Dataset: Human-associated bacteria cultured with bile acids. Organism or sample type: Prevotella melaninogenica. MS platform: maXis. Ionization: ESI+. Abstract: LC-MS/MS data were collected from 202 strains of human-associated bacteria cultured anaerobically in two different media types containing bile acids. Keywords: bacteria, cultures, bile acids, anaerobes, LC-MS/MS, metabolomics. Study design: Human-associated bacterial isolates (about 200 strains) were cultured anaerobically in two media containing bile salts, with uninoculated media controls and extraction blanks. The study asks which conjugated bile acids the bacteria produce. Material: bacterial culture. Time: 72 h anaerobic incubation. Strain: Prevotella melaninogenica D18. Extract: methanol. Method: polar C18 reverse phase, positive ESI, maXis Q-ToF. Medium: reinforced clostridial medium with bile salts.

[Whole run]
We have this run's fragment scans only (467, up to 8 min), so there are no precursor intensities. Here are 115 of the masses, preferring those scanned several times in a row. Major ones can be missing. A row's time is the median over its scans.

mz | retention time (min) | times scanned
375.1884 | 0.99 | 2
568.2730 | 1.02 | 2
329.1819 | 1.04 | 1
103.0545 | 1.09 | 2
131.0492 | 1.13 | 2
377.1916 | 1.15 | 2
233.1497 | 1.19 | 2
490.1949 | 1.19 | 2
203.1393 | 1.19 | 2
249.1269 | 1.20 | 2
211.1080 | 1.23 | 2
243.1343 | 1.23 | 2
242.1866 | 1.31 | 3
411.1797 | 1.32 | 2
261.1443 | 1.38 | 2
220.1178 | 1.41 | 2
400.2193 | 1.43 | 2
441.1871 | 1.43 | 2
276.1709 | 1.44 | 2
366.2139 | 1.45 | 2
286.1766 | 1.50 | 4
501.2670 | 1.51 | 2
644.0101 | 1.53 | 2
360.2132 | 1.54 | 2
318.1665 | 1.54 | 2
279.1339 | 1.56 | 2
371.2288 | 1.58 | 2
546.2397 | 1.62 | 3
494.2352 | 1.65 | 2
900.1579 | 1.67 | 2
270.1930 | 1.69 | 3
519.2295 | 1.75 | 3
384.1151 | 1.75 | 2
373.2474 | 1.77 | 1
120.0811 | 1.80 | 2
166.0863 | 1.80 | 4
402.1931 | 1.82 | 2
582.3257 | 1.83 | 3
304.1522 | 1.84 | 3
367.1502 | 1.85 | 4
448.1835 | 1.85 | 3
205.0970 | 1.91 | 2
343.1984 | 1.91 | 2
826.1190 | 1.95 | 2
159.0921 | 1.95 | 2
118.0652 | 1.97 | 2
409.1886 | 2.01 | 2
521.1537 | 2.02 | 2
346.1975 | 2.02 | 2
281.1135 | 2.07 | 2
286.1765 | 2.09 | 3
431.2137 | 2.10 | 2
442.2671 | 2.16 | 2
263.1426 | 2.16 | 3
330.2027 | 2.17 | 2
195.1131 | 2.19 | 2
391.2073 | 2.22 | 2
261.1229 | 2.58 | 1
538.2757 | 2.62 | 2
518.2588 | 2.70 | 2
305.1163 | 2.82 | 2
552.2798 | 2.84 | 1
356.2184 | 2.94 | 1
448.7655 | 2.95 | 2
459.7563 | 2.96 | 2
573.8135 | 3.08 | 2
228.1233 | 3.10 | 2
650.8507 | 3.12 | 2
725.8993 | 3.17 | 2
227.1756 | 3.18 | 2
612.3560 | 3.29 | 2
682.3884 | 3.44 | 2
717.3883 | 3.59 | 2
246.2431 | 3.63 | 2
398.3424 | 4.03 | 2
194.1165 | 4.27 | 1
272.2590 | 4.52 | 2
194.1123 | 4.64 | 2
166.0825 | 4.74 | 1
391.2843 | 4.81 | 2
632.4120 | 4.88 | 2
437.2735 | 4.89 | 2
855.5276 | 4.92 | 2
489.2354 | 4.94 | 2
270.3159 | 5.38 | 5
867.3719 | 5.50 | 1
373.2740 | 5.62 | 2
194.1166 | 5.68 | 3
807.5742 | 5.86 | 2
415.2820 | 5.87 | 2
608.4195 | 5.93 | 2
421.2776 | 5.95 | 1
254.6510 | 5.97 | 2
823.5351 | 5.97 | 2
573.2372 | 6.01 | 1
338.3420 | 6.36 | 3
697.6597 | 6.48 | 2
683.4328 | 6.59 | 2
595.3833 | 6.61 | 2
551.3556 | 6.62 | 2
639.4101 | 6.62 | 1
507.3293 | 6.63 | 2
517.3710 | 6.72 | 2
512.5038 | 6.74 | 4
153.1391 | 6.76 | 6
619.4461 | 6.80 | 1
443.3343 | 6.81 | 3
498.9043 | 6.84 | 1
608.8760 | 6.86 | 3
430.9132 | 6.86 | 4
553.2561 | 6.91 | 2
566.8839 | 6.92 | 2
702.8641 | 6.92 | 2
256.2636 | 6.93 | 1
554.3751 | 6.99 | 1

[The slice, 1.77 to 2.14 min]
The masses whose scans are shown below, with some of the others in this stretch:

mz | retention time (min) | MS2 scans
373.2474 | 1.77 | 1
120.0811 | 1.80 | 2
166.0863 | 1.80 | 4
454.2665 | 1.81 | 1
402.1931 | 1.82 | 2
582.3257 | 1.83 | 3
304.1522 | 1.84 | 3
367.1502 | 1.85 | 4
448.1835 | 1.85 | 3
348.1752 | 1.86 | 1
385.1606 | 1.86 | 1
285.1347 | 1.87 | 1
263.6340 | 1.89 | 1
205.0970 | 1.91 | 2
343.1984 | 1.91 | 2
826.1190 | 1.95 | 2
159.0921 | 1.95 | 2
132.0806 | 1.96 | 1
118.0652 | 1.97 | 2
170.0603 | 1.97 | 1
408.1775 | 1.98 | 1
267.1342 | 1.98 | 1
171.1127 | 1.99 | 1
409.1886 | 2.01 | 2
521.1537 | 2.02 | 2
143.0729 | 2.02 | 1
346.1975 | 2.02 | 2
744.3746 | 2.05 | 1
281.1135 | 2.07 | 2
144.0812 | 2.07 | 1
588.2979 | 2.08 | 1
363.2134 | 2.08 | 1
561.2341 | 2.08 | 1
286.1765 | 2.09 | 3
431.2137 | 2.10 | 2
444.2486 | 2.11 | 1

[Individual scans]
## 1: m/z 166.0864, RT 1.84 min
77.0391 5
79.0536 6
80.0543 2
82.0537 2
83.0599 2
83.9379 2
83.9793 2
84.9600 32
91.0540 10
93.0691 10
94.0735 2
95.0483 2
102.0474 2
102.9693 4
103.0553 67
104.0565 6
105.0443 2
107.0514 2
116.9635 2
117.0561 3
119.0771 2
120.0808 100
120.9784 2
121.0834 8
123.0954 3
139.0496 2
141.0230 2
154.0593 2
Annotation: [M+H]+ of C9H11NO2, probably Phenylalanine, NC(Cc1ccccc1)C(=O)O. Likely class: Carboxylic acids and derivatives. This scan alone may not settle the call.
Structure candidates for C9H11NO2 [M+H]+, most likely first: Phenylalanine, NC(Cc1ccccc1)C(=O)O: 85%; other: 15%
Peaks: m/z 77.0391 C6H5+ phenyl; m/z 79.0536 C6H7+ (piece *c1ccccc1); m/z 91.0540 C7H7+ benzyl/tropylium; m/z 93.0691 C7H9+ (piece *Cc1ccccc1); m/z 120.0808 C8H10N+ phenylalanine immonium

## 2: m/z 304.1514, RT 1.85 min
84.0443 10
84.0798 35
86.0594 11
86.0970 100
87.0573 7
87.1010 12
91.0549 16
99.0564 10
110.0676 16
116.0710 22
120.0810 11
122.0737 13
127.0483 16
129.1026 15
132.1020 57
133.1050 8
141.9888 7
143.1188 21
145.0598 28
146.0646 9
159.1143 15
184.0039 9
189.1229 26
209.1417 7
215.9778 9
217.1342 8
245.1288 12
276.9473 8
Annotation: Best ion formula, uncertain: C12H22N3O6+.
Structure candidates for C12H21N3O6 [M+H]+, most likely first: Asp-Gly-Ile, CCC(C)C(NC(=O)CNC(=O)C(N)CC(=O)O)C(=O)O: 7%; Asp-Gly-Leu, CC(C)CC(NC(=O)CNC(=O)C(N)CC(=O)O)C(=O)O: 7%; Gly-Asp-Leu, CC(C)CC(NC(=O)C(CC(=O)O)NC(=O)CN)C(=O)O: 7%; other: 79%
Peaks: m/z 84.0443 C4H6NO+; m/z 86.0594 C4H8NO+; m/z 86.0970 C5H12N+; m/z 91.0549 C7H7+; m/z 116.0710 C5H10NO2+; m/z 120.0810 C8H10N+; m/z 122.0737 C8H10O+•; m/z 129.1026 C6H13N2O+; m/z 132.1020 C6H14NO2+; m/z 141.9888 C3N3O4+; m/z 143.1188 C7H15N2O+; m/z 189.1229 C8H17N2O3+

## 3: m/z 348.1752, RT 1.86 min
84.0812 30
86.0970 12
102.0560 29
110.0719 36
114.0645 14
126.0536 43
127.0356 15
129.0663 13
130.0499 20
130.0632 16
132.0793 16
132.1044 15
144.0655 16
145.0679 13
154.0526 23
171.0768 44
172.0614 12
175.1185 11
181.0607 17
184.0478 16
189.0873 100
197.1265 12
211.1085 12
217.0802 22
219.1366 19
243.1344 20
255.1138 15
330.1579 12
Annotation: Best ion formula, uncertain: C14H26N3O7+. This scan alone may not settle the call.
Peaks: m/z 84.0812 C5H10N+; m/z 86.0970 C5H12N+; m/z 102.0560 C4H8NO2+; m/z 110.0719 C5H8N3+; m/z 129.0663 C5H9N2O2+; m/z 130.0499 C5H8NO3+; m/z 144.0655 C6H10NO3+; m/z 154.0526 C10H6N2+•; m/z 171.0768 C7H11N2O3+; m/z 172.0614 C7H10NO4+; m/z 181.0607 C8H9N2O3+; m/z 184.0478 C7H8N2O4+•; m/z 189.0873 C7H13N2O4+; m/z 211.1085 C10H15N2O3+; m/z 219.1366 C12H17N3O+•; m/z 243.1344 C11H19N2O4+

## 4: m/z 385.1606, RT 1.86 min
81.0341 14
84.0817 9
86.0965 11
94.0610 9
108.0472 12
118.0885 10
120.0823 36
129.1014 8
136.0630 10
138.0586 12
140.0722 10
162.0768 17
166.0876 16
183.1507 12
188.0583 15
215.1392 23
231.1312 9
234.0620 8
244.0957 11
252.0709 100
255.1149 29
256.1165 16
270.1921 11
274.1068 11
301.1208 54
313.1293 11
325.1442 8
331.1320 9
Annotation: Likely formula C17H24N2O8 ([M+H]+, ion C17H25N2O8+).
Structure candidates for C17H24N2O8 [M+H]+, most likely first: O=C(CNCC(=O)C(O)C(O)C(O)CO)NC(Cc1ccccc1)C(=O)O (in silico): 17%; other: 83%
Peaks: m/z 81.0341 C5H5O+; m/z 84.0817 C5H10N+; m/z 86.0965 C5H12N+; m/z 129.1014 C6H13N2O+; m/z 162.0768 C6H12NO4+; m/z 188.0583 C10H8N2O2+•; m/z 215.1392 C10H19N2O3+; m/z 234.0620 C8H12NO7+; m/z 244.0957 C14H14NO3+; m/z 252.0709 C8H14NO8+; m/z 274.1068 C15H16NO4+; m/z 313.1293 C15H21O7+ (loss of C2H4N2O)

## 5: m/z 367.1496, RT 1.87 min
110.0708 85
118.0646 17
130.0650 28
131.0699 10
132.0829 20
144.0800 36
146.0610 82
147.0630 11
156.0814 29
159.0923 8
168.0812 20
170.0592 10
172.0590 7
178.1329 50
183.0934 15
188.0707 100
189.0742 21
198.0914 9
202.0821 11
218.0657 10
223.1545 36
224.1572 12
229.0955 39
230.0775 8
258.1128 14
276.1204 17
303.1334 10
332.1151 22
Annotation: Tentatively 1-beta-D-Glucopyranosyl-L-tryptophan, NC(Cc1cn(C2OC(CO)C(O)C(O)C2O)c2ccccc12)C(=O)O or a related isomer (C17H22N2O7, [M+H]+).
Structure candidates for C17H22N2O7 [M+H]+, most likely first: 1-beta-D-Glucopyranosyl-L-tryptophan, NC(Cc1cn(C2OC(CO)C(O)C(O)C2O)c2ccccc12)C(=O)O: 16%; Tryptophan 2-C-mannoside, NC(Cc1c(C2OC(CO)C(O)C(O)C2O)[nH]c2ccccc12)C(=O)O: 5%; other: 79%
Peaks: m/z 118.0646 C8H8N+; m/z 130.0650 C9H8N+; m/z 144.0800 C10H10N+; m/z 146.0610 C9H8NO+; m/z 156.0814 C11H10N+; m/z 159.0923 C10H11N2+; m/z 168.0812 C12H10N+; m/z 170.0592 C11H8NO+; m/z 188.0707 C11H10NO2+; m/z 198.0914 C13H12NO+; m/z 218.0657 C8H12NO6+; m/z 229.0955 C10H15NO5+•; m/z 258.1128 C15H16NO3+; m/z 303.1334 C16H19N2O4+ (loss of CH2O2 + H2O); m/z 332.1151 C17H18NO6+ (loss of H2O + NH3)

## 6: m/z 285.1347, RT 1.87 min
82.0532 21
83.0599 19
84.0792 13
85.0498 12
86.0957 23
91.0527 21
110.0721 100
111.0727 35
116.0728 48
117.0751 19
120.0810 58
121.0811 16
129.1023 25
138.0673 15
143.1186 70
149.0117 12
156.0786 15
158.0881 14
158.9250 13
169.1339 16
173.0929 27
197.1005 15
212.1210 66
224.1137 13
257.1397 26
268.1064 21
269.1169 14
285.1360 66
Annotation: Best ion formula, uncertain: C15H17N4O2+.

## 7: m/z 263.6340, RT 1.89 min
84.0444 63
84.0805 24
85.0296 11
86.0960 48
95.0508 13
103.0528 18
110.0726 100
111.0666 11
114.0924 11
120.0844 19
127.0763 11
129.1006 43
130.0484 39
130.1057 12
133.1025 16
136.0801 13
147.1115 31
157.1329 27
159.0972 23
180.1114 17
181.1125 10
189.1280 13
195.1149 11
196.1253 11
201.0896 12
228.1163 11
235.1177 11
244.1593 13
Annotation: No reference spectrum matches. Formula: undetermined.

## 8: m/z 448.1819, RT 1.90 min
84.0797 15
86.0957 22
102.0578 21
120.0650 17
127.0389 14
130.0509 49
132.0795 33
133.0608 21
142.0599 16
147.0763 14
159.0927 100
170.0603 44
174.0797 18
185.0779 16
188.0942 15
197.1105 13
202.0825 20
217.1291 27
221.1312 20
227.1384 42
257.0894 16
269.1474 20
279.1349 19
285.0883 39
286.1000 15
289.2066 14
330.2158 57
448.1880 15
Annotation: Best ion formula, uncertain: C20H26N5O7+.
Structure candidates for C20H25N5O7 [M+H]+, most likely first: NC(=O)CCC(NC(=O)C(CC(=O)O)NC(=O)C(N)Cc1c[nH]c2ccccc12)C(=O)O: 13%; NC(=O)CC(NC(=O)C(CCC(=O)O)NC(=O)C(N)Cc1c[nH]c2ccccc12)C(=O)O: 6%; NC(=O)CC(NC(=O)C(N)CCC(=O)O)C(=O)NC(Cc1c[nH]c2ccccc12)C(=O)O: 6%; other: 75%
Peaks: m/z 86.0957 C5H12N+; m/z 120.0650 C4H10NO3+; m/z 127.0389 C6H7O3+; m/z 130.0509 C5H8NO3+; m/z 133.0608 C4H9N2O3+; m/z 147.0763 C5H11N2O3+; m/z 159.0927 C10H11N2+; m/z 170.0603 C11H8NO+; m/z 174.0797 C10H10N2O+•; m/z 185.0779 C4H13N2O6+; m/z 202.0825 C7H12N3O4+; m/z 217.1291 C8H17N4O3+; m/z 227.1384 C11H19N2O3+; m/z 279.1349 C14H19N2O4+; m/z 285.0883 C15H13N2O4+; m/z 448.1880 C20H26N5O7+ (precursor)

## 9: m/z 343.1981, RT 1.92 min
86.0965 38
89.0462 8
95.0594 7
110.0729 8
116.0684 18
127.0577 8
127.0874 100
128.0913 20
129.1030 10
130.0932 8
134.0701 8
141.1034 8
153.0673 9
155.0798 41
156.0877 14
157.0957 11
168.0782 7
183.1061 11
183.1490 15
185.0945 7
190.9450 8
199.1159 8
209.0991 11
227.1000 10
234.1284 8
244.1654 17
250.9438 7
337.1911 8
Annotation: Best ion formula, uncertain: C15H27N4O5+.
Peaks: m/z 86.0965 C5H12N+; m/z 127.0874 C6H11N2O+; m/z 129.1030 C6H13N2O+; m/z 183.1490 C10H19N2O+; m/z 244.1654 C11H22N3O3+ (loss of C4H5NO2)

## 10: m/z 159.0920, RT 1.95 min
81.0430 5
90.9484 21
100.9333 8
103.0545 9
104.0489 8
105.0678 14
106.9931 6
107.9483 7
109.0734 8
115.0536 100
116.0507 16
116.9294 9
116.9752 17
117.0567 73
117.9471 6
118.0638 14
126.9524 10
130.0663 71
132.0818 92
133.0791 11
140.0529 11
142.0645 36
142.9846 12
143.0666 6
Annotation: Likely formula C10H10N2 ([M+H]+, ion C10H11N2+). Likely class: Indoles and derivatives. This scan alone may not settle the call.
Structure candidates for C10H10N2 [M+H]+, most likely first: 1,2,3,4-tetrahydropyrrolo[2,3-b]indole, c1ccc2c3c([nH]c2c1)NCC3: 35%; 3-(aziridin-2-yl)-1H-indole, c1ccc2c(C3CN3)c[nH]c2c1: 13%; 2-(1H-indol-3-yl)ethanimine, N=CCc1c[nH]c2ccccc12: 7%; other: 45%
Peaks: m/z 103.0545 C8H7+ (loss of C2H4N2); m/z 104.0489 C7H6N+ (loss of C3H5N); m/z 115.0536 C9H7+ (loss of CH4N2); m/z 117.0567 C8H7N+•; m/z 132.0818 C9H10N+ (loss of HCN); m/z 142.0645 C10H8N+ (loss of NH3)

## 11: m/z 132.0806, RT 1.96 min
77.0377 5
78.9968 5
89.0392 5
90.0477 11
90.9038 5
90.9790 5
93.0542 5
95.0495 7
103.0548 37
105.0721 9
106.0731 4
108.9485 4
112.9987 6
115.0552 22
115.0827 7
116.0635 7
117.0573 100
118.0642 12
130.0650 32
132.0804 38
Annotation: Composition C9H10N+; not identified further. Likely class: Indoles and derivatives. This scan alone may not settle the call.
Peaks: m/z 77.0377 C6H5+ (loss of C3H5N); m/z 89.0392 C7H5+ (loss of C2H5N); m/z 103.0548 C8H7+ (loss of CH3N); m/z 115.0552 C9H7+ (loss of NH3); m/z 117.0573 C8H7N+•; m/z 118.0642 C8H8N+ (loss of CH2); m/z 132.0804 C9H10N+ (precursor)

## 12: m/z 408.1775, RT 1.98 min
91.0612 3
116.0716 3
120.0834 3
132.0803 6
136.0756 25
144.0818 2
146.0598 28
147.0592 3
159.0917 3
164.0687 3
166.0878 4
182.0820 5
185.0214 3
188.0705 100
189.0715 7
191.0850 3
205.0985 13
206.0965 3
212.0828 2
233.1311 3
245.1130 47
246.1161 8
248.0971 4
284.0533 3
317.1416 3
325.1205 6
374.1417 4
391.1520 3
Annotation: Tentatively Tyr-Pro-Glu, NC(Cc1ccc(O)cc1)C(=O)N1CCCC1C(=O)NC(CCC(=O)O)C(=O)O or a related isomer (C19H25N3O7, [M+H]+).
Structure candidates for C19H25N3O7 [M+H]+, most likely first: Tyr-Pro-Glu, NC(Cc1ccc(O)cc1)C(=O)N1CCCC1C(=O)NC(CCC(=O)O)C(=O)O: 41%; other: 59%
Peaks: m/z 132.0803 C9H10N+; m/z 136.0756 C8H10NO+; m/z 146.0598 C9H8NO+; m/z 182.0820 C9H12NO3+; m/z 188.0705 C11H10NO2+; m/z 205.0985 C11H13N2O2+; m/z 245.1130 C10H17N2O5+; m/z 325.1205 C18H17N2O4+

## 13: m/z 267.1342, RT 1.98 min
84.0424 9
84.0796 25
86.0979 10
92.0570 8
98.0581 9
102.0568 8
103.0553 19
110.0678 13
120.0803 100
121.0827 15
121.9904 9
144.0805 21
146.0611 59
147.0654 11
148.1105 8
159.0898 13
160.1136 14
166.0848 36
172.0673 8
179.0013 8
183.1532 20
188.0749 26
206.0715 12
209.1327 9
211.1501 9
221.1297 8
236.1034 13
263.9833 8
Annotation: Likely formula C13H18N2O4 ([M+H]+, ion C13H19N2O4+). Likely class: Carboxylic acids and derivatives.
Structure candidates for C13H18N2O4 [M+H]+, most likely first: H-Thr-Phe-OH, CC(O)C(N)C(=O)NC(Cc1ccccc1)C(=O)O: 14%; other: 86%
Peaks: m/z 103.0553 C8H7+; m/z 120.0803 C8H10N+; m/z 144.0805 C10H10N+; m/z 146.0611 C9H8NO+; m/z 221.1297 C12H17N2O2+ (loss of CH2O2)

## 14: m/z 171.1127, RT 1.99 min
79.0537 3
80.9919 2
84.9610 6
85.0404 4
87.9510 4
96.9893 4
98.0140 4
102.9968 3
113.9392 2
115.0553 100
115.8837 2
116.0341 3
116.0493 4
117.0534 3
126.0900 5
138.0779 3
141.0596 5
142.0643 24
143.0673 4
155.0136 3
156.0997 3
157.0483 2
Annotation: Best ion formula, uncertain: C8H15N2O2+. Much of the strong signal is not assigned to this ion.

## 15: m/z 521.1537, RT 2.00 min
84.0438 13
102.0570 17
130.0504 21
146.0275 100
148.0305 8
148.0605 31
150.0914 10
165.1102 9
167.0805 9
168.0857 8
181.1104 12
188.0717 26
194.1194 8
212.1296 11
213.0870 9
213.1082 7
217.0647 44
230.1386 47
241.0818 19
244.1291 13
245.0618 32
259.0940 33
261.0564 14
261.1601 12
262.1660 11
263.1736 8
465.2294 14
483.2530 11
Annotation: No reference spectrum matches. Formula: undetermined. Low-mass fragments fit 130.0504 C5H8NO3+, 84.0438 C4H6NO+.

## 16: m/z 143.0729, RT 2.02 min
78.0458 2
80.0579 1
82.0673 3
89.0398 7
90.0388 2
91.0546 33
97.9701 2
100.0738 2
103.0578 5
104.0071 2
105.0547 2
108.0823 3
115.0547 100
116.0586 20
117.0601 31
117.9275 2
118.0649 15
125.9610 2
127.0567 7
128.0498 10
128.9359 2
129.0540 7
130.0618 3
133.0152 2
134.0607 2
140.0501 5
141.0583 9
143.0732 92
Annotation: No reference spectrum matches. Formula: undetermined. Low-mass fragments fit 128.0498 C9H6N+, 115.0547 C9H7+.

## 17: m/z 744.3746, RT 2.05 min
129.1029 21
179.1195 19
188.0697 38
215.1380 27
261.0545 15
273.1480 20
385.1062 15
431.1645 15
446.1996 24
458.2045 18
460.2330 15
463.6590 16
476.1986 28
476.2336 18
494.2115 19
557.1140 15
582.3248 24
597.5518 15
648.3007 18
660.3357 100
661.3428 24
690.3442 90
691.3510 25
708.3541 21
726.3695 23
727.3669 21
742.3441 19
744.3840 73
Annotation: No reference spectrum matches. Formula: undetermined. Mass differences fit 2 H2O to 708.3541, 3 H2O to 690.3442, C6H10O5 to 582.3248. Low-mass fragments fit 129.1029 C6H13N2O+.

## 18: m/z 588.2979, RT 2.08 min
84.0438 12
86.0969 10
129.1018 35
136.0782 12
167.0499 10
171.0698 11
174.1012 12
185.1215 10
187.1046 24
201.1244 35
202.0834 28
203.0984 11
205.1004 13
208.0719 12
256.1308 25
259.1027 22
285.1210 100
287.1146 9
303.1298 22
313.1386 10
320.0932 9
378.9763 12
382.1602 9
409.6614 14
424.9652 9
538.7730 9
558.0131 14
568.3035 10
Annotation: Likely formula C24H41N7O10 ([M+H]+, ion C24H42N7O10+). Likely class: Carboxylic acids and derivatives. This scan alone may not settle the call.
Peaks: m/z 84.0438 C4H6NO+; m/z 86.0969 C5H12N+; m/z 129.1018 C6H13N2O+; m/z 167.0499 C12H7O+; m/z 201.1244 C9H17N2O3+; m/z 205.1004 C16H13+; m/z 208.0719 C9H10N3O3+; m/z 287.1146 C14H15N4O3+; m/z 313.1386 C14H21N2O6+; m/z 382.1602 C17H24N3O7+

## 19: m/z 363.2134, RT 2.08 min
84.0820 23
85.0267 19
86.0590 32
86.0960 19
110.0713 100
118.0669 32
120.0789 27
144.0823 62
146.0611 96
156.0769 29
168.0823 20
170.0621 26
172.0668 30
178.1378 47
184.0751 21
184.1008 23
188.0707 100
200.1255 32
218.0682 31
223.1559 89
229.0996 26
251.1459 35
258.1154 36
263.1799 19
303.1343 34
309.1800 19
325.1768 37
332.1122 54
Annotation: Best ion formula, uncertain: C16H31N2O7+. This scan alone may not settle the call.

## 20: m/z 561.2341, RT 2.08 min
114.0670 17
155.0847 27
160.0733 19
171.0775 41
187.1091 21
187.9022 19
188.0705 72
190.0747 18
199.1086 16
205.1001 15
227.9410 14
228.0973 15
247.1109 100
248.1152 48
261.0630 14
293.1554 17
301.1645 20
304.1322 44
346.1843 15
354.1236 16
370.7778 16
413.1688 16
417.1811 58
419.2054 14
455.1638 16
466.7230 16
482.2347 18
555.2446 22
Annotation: Likely phosphoramidon, CC(C)CC(NP(=O)(O)OC1OC(C)C(O)C(O)C1O)C(=O)NC(Cc1c[nH]c2ccccc12)C(=O)O or a close isomer (C23H34N3O10P, [M+NH4]+). This scan alone may not settle the call.
Structure candidates for C23H34N3O10P [M+NH4]+, most likely first: phosphoramidon, CC(C)CC(NP(=O)(O)OC1OC(C)C(O)C(O)C1O)C(=O)NC(Cc1c[nH]c2ccccc12)C(=O)O: 40%; other: 60%
Peaks: m/z 114.0670 C4H8N3O+; m/z 155.0847 C12H11+; m/z 188.0705 C11H10NO2+; m/z 227.9410 C2HN2O9P+•; m/z 228.0973 C9H14N3O4+; m/z 293.1554 C20H21O2+

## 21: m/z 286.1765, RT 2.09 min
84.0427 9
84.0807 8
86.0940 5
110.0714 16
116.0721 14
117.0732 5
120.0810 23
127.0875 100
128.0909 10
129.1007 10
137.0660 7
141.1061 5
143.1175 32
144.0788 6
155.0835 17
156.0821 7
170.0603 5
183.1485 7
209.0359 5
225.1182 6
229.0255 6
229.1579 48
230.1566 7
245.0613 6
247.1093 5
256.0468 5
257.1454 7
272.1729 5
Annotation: Likely formula C13H23N3O4 ([M+H]+, ion C13H24N3O4+). This scan alone may not settle the call.
Structure candidates for C13H23N3O4 [M+H]+, most likely first: Gly-Pro-Ile, CCC(C)C(NC(=O)C1CCCN1C(=O)CN)C(=O)O: 11%; Gly-Pro-Leu, CC(C)CC(NC(=O)C1CCCN1C(=O)CN)C(=O)O: 7%; other: 82%
Peaks: m/z 84.0807 C5H10N+; m/z 110.0714 C5H8N3+; m/z 120.0810 C8H10N+; m/z 127.0875 C6H11N2O+; m/z 143.1175 C7H15N2O+; m/z 183.1485 C10H19N2O+

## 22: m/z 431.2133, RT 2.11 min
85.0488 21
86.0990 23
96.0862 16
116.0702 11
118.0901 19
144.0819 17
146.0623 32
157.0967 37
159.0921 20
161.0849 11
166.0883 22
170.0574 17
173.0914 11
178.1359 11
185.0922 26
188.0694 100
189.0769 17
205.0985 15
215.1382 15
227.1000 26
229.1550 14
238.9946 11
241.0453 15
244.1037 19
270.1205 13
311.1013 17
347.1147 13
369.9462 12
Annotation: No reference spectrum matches. Formula: undetermined. Low-mass fragments fit 173.0914 C7H13N2O3+, 159.0921 C10H11N2+, 116.0702 C5H10NO2+. Commonly read as 159.0921 (tryptophan immonium), though other structures fit.

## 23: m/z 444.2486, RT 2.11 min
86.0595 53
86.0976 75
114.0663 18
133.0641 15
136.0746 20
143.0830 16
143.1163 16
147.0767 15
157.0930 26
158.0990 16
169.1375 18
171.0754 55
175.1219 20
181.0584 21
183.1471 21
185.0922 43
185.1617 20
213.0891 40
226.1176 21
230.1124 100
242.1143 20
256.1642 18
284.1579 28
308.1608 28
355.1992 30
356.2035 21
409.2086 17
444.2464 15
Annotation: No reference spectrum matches. Formula: undetermined. Low-mass fragments fit 147.0767 C5H11N2O3+, 86.0595 C4H8NO+.

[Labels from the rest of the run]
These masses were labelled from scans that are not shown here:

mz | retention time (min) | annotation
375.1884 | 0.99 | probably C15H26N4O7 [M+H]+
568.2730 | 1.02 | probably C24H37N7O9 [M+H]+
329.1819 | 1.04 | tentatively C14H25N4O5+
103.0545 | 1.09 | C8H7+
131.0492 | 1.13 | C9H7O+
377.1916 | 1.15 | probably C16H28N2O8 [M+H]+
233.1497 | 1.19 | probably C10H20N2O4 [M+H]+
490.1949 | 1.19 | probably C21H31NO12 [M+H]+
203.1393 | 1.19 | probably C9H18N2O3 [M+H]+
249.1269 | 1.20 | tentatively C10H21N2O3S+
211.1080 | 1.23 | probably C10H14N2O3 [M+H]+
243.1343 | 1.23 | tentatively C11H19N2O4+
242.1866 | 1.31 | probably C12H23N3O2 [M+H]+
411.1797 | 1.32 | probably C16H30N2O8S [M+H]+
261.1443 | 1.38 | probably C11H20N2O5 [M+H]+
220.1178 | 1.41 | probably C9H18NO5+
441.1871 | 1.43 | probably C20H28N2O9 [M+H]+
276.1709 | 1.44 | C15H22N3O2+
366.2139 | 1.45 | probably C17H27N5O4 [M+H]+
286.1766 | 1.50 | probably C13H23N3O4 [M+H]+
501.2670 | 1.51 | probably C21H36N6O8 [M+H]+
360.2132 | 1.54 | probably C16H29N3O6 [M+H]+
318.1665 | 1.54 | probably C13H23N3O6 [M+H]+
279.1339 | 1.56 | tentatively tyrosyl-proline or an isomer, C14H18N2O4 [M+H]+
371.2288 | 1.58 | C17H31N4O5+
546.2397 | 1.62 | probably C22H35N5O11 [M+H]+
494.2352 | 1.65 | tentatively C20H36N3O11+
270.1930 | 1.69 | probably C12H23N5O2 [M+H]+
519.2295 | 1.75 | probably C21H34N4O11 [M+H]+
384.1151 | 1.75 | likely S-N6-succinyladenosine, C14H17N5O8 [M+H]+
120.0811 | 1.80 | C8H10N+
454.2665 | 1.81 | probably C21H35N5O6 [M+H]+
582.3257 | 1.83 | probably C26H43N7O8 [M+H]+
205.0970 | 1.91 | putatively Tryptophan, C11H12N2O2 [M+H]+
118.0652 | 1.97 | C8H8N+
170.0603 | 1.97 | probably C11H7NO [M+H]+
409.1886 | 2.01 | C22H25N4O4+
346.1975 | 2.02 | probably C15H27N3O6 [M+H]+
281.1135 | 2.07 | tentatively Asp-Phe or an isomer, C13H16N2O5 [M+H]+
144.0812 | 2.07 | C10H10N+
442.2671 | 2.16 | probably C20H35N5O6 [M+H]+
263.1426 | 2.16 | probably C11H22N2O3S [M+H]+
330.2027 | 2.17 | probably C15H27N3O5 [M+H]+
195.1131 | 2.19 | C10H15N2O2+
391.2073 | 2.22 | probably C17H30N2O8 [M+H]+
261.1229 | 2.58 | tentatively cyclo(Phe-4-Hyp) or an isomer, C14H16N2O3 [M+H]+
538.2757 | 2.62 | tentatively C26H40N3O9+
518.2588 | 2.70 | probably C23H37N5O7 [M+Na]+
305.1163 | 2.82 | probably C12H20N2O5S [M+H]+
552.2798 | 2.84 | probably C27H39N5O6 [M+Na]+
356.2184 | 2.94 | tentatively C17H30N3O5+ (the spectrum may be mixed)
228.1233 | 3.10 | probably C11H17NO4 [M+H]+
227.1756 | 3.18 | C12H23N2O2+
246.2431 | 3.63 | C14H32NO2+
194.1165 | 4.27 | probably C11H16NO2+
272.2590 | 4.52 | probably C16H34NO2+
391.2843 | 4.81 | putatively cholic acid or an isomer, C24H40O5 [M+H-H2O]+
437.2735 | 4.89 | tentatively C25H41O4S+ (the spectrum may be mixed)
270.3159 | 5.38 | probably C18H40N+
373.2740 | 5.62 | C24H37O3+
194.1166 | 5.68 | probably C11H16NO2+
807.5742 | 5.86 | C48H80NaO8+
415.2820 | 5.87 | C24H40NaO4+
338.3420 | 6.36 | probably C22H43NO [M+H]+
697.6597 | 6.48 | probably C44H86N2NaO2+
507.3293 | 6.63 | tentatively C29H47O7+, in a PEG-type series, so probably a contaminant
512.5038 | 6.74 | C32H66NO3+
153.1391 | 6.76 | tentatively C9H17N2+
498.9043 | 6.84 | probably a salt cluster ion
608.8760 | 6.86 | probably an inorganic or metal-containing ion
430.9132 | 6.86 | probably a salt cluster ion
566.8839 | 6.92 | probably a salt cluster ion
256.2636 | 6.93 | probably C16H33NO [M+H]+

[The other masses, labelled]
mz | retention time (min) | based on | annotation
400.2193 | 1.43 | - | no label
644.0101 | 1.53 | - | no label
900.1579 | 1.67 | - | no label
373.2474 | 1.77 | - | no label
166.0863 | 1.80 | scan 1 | likely Phenylalanine, C9H11NO2 [M+H]+
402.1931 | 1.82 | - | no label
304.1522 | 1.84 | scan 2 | tentatively C12H22N3O6+
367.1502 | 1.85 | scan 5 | tentatively 1-beta-D-Glucopyranosyl-L-tryptophan or an isomer, C17H22N2O7 [M+H]+
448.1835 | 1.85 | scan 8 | tentatively C20H26N5O7+
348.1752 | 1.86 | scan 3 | tentatively C14H26N3O7+
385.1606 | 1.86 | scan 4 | probably C17H24N2O8 [M+H]+
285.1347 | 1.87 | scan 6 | tentatively C15H17N4O2+
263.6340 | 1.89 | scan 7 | no label
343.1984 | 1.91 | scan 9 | tentatively C15H27N4O5+
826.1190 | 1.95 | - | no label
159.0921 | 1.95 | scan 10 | probably C10H10N2 [M+H]+
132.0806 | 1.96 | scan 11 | probably C9H10N+
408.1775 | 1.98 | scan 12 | tentatively Tyr-Pro-Glu or an isomer, C19H25N3O7 [M+H]+
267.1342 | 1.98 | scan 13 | probably C13H18N2O4 [M+H]+
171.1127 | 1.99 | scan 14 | tentatively C8H15N2O2+ (the spectrum may be mixed)
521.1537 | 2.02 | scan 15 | no label
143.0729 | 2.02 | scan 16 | no label
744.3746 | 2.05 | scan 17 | no label
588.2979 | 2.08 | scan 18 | probably C24H41N7O10 [M+H]+
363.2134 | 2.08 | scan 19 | tentatively C16H31N2O7+
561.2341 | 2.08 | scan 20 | likely phosphoramidon or an isomer, C23H34N3O10P [M+NH4]+
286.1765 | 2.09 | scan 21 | probably C13H23N3O4 [M+H]+
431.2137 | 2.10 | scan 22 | no label
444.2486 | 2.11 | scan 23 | no label
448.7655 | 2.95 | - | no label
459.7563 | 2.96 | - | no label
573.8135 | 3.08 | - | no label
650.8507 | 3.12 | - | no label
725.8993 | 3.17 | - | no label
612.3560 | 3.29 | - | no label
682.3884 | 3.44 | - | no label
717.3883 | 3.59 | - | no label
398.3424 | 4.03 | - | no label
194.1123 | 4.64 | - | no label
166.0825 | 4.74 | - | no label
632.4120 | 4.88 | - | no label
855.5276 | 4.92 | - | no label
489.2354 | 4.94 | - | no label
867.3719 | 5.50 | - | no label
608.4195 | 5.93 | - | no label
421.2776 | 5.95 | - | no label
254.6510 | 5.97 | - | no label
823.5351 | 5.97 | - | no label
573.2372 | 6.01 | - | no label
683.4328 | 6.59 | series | likely an ethoxylated polymer, one of a series 44.026 Da apart in neutral mass
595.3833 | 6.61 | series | likely an ethoxylated polymer, one of a series 44.026 Da apart in neutral mass
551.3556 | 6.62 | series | likely an ethoxylated polymer, one of a series 44.026 Da apart in neutral mass
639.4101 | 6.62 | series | likely an ethoxylated polymer, one of a series 44.026 Da apart in neutral mass
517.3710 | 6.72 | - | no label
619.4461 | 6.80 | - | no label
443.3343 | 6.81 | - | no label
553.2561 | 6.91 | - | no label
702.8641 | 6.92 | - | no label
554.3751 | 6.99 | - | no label